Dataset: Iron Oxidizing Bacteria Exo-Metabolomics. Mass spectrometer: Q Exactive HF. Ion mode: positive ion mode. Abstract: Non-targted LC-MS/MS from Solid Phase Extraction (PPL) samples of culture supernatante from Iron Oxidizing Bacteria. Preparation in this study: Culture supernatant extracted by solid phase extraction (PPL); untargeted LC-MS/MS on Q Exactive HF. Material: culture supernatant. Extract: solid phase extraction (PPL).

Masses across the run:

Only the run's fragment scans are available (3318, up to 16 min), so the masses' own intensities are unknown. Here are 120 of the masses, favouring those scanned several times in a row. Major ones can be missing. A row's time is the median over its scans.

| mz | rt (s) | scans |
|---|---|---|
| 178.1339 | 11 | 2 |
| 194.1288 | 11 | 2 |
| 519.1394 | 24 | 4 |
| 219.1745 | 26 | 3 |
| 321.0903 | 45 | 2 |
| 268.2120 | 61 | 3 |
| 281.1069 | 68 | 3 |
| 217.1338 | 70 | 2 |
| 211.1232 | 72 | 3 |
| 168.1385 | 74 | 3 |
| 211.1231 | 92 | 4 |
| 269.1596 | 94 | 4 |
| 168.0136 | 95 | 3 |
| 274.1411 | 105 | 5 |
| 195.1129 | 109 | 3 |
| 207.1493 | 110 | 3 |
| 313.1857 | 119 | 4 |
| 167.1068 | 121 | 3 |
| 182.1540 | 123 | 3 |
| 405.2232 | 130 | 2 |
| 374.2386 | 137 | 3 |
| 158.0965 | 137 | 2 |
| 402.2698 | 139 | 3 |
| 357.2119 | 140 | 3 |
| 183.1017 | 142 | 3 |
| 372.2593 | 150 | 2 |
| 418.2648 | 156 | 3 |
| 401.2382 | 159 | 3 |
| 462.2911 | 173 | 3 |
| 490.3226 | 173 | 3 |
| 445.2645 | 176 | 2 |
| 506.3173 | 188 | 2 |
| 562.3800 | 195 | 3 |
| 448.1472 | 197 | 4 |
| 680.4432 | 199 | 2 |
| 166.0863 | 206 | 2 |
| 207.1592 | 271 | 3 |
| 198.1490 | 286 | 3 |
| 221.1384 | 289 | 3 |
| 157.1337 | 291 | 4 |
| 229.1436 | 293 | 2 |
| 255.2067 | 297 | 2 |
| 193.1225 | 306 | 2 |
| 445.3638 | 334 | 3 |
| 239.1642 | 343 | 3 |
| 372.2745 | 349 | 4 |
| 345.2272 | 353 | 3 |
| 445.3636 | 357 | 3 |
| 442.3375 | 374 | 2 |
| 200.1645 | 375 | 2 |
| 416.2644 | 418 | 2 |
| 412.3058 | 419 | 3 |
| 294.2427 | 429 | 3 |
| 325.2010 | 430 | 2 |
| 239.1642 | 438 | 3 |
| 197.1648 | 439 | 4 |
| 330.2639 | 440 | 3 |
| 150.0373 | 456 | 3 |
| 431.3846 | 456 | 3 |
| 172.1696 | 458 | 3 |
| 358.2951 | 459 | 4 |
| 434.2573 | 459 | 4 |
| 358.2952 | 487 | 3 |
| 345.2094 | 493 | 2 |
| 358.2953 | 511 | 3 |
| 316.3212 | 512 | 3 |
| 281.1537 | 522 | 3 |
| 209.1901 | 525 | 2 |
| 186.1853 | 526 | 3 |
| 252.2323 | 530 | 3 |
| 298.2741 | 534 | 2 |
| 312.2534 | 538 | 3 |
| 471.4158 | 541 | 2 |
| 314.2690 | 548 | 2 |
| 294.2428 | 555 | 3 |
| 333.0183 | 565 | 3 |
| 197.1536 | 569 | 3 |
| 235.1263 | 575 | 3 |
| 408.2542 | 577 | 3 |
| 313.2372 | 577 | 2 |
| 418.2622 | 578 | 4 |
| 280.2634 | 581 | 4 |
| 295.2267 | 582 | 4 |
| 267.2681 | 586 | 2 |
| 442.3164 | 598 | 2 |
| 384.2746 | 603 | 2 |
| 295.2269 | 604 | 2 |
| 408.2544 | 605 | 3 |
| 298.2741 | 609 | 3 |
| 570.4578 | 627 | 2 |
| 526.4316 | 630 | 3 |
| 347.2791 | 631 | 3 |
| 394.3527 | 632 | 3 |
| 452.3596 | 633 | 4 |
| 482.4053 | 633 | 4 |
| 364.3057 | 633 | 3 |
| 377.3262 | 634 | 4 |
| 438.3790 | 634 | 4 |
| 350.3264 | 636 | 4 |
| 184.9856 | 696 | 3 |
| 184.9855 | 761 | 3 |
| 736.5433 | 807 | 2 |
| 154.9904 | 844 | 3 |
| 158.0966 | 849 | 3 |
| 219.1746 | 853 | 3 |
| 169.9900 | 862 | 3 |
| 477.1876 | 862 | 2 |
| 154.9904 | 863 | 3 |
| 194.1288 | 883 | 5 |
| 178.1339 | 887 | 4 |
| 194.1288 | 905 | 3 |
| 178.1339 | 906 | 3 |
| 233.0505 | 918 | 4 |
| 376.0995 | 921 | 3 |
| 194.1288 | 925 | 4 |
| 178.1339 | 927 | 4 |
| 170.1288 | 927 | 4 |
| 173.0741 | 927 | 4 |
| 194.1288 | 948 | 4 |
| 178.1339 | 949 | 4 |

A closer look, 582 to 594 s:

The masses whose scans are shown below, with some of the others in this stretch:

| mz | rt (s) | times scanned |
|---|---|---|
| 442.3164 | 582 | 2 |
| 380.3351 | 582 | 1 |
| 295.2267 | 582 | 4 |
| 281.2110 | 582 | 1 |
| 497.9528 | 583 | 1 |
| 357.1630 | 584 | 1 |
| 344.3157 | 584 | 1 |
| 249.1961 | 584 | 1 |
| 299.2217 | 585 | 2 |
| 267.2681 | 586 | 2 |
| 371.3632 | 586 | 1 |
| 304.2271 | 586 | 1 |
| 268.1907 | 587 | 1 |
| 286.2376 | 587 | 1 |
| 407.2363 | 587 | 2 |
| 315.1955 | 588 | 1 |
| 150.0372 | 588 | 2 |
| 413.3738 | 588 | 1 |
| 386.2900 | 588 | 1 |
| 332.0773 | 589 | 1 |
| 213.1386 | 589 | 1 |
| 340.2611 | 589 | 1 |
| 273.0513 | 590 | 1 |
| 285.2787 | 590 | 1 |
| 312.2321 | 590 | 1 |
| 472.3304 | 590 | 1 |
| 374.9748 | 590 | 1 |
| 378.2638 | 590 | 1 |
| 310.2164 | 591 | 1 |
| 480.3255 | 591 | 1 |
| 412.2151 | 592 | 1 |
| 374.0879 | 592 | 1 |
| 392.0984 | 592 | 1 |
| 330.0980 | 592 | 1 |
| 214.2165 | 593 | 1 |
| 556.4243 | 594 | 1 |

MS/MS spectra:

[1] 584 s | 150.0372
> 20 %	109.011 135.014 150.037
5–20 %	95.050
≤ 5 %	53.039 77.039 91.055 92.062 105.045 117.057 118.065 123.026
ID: Ion formula C8H8NS+; adduct and structure open. Possibly formed in the source. (p = 1.00).
Annotated peaks:
53.039 C4H5+ (loss of C4H3NS)
109.011 C6H5S+ (loss of C2H3N)
135.014 C7H5NS+•
150.037 precursor

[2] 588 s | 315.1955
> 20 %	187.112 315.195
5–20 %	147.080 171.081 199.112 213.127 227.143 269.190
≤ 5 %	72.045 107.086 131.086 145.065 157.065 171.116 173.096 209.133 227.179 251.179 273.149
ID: 1,4a-dimethyl-9-oxo-7-propan-2-yl-3,4,10,10a-tetrahydro-2H-phenanthrene-1-carboxylic acid, C20H26O3, [M+H]+, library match (level 2). SMILES CC(C)c1ccc2c(c1)C(=O)CC1C(C)(C(=O)O)CCCC21C.
Annotated peaks:
131.086 C10H11+
145.065 C10H9O+
147.080 C10H11O+
171.081 C12H11O+
173.096 C12H13O+
187.112 C13H15O+
199.112 C14H15O+
209.133 C16H17+
213.127 C15H17O+
227.143 C16H19O+ (loss of C4H8O2)
273.149 C17H21O3+ (loss of C3H6)
315.195 precursor

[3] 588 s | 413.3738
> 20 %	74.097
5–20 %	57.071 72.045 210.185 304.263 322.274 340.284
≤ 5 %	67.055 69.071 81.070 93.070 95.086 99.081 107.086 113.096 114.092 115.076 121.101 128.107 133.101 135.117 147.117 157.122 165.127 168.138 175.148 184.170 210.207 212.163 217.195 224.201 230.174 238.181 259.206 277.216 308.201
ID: Best ion formula, uncertain: C24H49N2O3+. Another ion of the same compound would help confirm this. (p = 0.62).
Annotated peaks:
57.071 C4H9+
72.045 C3H6NO+
74.097 C4H12N+
95.086 C7H11+
184.170 C11H22NO+
210.185 C13H24NO+

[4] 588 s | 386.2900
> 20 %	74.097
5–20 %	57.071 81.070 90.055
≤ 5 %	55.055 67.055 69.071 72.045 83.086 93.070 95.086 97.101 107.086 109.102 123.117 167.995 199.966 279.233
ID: Likely formula C21H39NO5 ([M+H]+, ion C21H40NO5+). (p = 0.98). Class: Carboxylic acids and derivatives.
Annotated peaks:
57.071 C4H9+
67.055 C5H7+
74.097 C4H12N+
81.070 C6H9+
90.055 C3H8NO2+
95.086 C7H11+

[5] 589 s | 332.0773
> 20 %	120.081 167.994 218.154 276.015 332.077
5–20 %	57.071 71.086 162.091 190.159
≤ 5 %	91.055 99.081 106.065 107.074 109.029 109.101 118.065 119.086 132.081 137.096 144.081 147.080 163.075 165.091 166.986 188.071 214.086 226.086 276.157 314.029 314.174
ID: Mass differences fit C4H8 to 276.015. By mass alone: 120.081 C8H10N+, 71.086 C5H11+, 57.071 C4H9+. Possible markers: 120.081 (phenylalanine immonium).

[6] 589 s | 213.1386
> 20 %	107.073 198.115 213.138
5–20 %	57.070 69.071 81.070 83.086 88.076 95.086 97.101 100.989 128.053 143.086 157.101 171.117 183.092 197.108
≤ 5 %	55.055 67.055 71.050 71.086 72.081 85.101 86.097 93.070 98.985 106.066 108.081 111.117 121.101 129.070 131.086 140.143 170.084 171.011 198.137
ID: Likely formula C14H16N2 ([M+H]+, ion C14H17N2+). (p = 0.85).
Annotated peaks:
55.055 C4H7+
57.070 C4H9+
69.071 C5H9+
81.070 C6H9+
83.086 C6H11+
86.097 C5H12N+
95.086 C7H11+
97.101 C7H13+
106.066 C7H8N+
107.073 C7H9N+•
143.086 C11H11+ (loss of C3H6N2)
157.101 C12H13+ (loss of C2H4N2)
171.117 C13H15+ (loss of CH2N2)
183.092 C12H11N2+ (loss of C2H6)
197.108 C13H13N2+ (loss of CH4)
198.115 C13H14N2+•
213.138 precursor

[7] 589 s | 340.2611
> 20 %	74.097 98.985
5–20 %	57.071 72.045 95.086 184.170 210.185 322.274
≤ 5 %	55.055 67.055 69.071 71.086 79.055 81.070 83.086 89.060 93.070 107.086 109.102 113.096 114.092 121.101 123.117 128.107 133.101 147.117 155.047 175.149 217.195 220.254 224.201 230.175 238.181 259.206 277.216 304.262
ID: By mass alone: 95.086 C7H11+, 74.097 C4H12N+, 72.045 C3H6NO+, 57.071 C4H9+.

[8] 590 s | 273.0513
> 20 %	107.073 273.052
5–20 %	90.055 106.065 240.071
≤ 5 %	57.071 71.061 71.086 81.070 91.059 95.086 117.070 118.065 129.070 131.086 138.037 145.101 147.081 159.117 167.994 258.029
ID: Likely formula C14H12N2S2 ([M+H]+, ion C14H13N2S2+). (p = 0.95).
Annotated peaks:
106.065 C7H8N+
107.073 C7H9N+•
240.071 C14H12N2S+•
273.052 precursor

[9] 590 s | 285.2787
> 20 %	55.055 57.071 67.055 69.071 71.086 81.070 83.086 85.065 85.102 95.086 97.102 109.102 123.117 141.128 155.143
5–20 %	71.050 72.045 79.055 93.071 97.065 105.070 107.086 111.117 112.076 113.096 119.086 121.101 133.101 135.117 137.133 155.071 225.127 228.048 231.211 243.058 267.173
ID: Likely formula C18H36O2 ([M+H]+, ion C18H37O2+). (p = 0.93).
Annotated peaks:
55.055 C4H7+
57.071 C4H9+
67.055 C5H7+
69.071 C5H9+
71.050 C4H7O+
71.086 C5H11+
79.055 C6H7+
81.070 C6H9+
83.086 C6H11+
85.065 C5H9O+
85.102 C6H13+
93.071 C7H9+
95.086 C7H11+
97.065 C6H9O+
97.102 C7H13+
107.086 C8H11+
109.102 C8H13+
111.117 C8H15+
113.096 C7H13O+
121.101 C9H13+
123.117 C9H15+
135.117 C10H15+
137.133 C10H17+
141.128 C9H17O+
155.143 C10H19O+

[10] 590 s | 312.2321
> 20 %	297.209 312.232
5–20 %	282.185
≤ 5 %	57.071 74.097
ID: Likely formula C21H29NO ([M+H]+, ion C21H30NO+).

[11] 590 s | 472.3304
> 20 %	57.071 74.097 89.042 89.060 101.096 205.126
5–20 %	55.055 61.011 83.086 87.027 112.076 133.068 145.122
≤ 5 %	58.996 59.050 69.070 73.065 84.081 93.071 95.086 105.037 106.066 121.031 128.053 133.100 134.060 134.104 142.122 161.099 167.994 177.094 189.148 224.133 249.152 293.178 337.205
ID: By mass alone: 112.076 C6H10NO+, 101.096 C6H13O+, 89.060 C4H9O2+, 83.086 C6H11+, 74.097 C4H12N+, 55.055 C4H7+. Possible markers: 89.060 (polyethylene glycol unit).

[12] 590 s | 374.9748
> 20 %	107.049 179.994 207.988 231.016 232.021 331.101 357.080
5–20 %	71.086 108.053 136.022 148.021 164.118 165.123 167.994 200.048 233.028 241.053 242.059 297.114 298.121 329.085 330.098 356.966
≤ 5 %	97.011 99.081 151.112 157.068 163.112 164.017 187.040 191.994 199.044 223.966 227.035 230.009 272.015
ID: By mass alone: 164.118 C9H14N3+, 107.049 C7H7O+, 71.086 C5H11+.

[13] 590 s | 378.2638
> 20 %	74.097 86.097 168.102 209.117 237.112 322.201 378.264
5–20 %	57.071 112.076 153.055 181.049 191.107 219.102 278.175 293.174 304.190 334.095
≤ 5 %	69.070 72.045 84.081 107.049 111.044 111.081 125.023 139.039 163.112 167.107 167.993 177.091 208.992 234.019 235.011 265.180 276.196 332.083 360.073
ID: Likely formula C22H35NO4 ([M+H]+, ion C22H36NO4+). (p = 0.86).
Annotated peaks:
57.071 C4H9+
74.097 C4H12N+
86.097 C5H12N+
107.049 C7H7O+
112.076 C6H10NO+
153.055 C8H9O3+
168.102 C9H14NO2+
181.049 C9H9O4+
191.107 C12H15O2+
209.117 C12H17O3+
219.102 C13H15O3+
237.112 C13H17O4+
378.264 precursor

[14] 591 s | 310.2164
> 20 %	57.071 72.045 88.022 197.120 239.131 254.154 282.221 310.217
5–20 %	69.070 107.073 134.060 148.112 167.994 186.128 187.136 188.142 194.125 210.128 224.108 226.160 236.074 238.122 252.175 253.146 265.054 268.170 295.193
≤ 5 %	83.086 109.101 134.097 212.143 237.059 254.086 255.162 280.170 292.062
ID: Likely formula C21H27NO ([M+H]+, ion C21H28NO+). (p = 0.85).
Annotated peaks:
57.071 C4H9+
69.070 C5H9+
72.045 C3H6NO+
107.073 C7H9N+•
134.060 C8H8NO+
134.097 C9H12N+
148.112 C10H14N+
186.128 C13H16N+
187.136 C13H17N+•
197.120 C14H15N+•
210.128 C15H16N+
212.143 C15H18N+ (loss of C6H10O)
224.108 C15H14NO+ (loss of C6H14)
226.160 C16H20N+ (loss of C5H8O)
239.131 C16H17NO+•
252.175 C18H22N+ (loss of C3H6O)
253.146 C17H19NO+•
254.154 C17H20NO+ (loss of C4H8)
268.170 C18H22NO+ (loss of C3H6)
310.217 precursor
Candidates for C21H27NO [M+H]+, with the chance of each:
Cc1ccc(N=C2C=C(C(C)(C)C)C(=O)C(C(C)(C)C)=C2)cc1, p=0.10
not listed, p=0.90

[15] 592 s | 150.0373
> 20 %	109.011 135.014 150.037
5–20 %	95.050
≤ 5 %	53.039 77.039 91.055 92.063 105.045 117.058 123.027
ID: Ion formula C8H8NS+; adduct and structure open. (p = 1.00).
Annotated peaks:
53.039 C4H5+ (loss of C4H3NS)
109.011 C6H5S+ (loss of C2H3N)
135.014 C7H5NS+•
150.037 precursor

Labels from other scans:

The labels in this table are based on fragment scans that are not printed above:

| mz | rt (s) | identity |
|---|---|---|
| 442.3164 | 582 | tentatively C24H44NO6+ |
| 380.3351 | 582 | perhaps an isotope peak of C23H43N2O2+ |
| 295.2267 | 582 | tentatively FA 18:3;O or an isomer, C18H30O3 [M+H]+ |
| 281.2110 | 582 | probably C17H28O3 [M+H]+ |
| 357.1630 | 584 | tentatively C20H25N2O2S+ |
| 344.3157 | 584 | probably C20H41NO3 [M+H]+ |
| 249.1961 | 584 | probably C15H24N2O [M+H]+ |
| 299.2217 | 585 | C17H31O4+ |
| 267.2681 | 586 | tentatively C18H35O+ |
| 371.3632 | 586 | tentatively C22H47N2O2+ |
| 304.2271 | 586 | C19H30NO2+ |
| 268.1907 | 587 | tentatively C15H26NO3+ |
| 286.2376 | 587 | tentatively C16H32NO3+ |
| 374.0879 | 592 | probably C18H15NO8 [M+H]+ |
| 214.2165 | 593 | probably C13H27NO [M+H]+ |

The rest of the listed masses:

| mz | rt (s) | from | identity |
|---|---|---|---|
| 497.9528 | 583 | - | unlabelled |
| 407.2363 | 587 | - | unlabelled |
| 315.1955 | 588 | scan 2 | putatively 1,4a-dimethyl-9-oxo-7-propan-2-yl-3,4,10,10a-tetrahydro-2H-phenanthrene-1-carboxylic acid, C20H26O3 [M+H]+ |
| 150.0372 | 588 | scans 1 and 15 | C8H8NS+ |
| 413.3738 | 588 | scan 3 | tentatively C24H49N2O3+ |
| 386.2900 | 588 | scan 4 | probably C21H39NO5 [M+H]+ |
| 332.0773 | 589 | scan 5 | unlabelled |
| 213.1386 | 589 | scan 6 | probably C14H16N2 [M+H]+ |
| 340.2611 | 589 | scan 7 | unlabelled |
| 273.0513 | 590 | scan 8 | probably C14H12N2S2 [M+H]+ |
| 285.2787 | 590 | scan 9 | probably C18H36O2 [M+H]+ |
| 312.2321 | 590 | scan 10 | probably C21H29NO [M+H]+ |
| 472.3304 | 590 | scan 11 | unlabelled |
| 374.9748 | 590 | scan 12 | unlabelled |
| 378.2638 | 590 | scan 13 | probably C22H35NO4 [M+H]+ |
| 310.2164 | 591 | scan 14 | probably C21H27NO [M+H]+ |
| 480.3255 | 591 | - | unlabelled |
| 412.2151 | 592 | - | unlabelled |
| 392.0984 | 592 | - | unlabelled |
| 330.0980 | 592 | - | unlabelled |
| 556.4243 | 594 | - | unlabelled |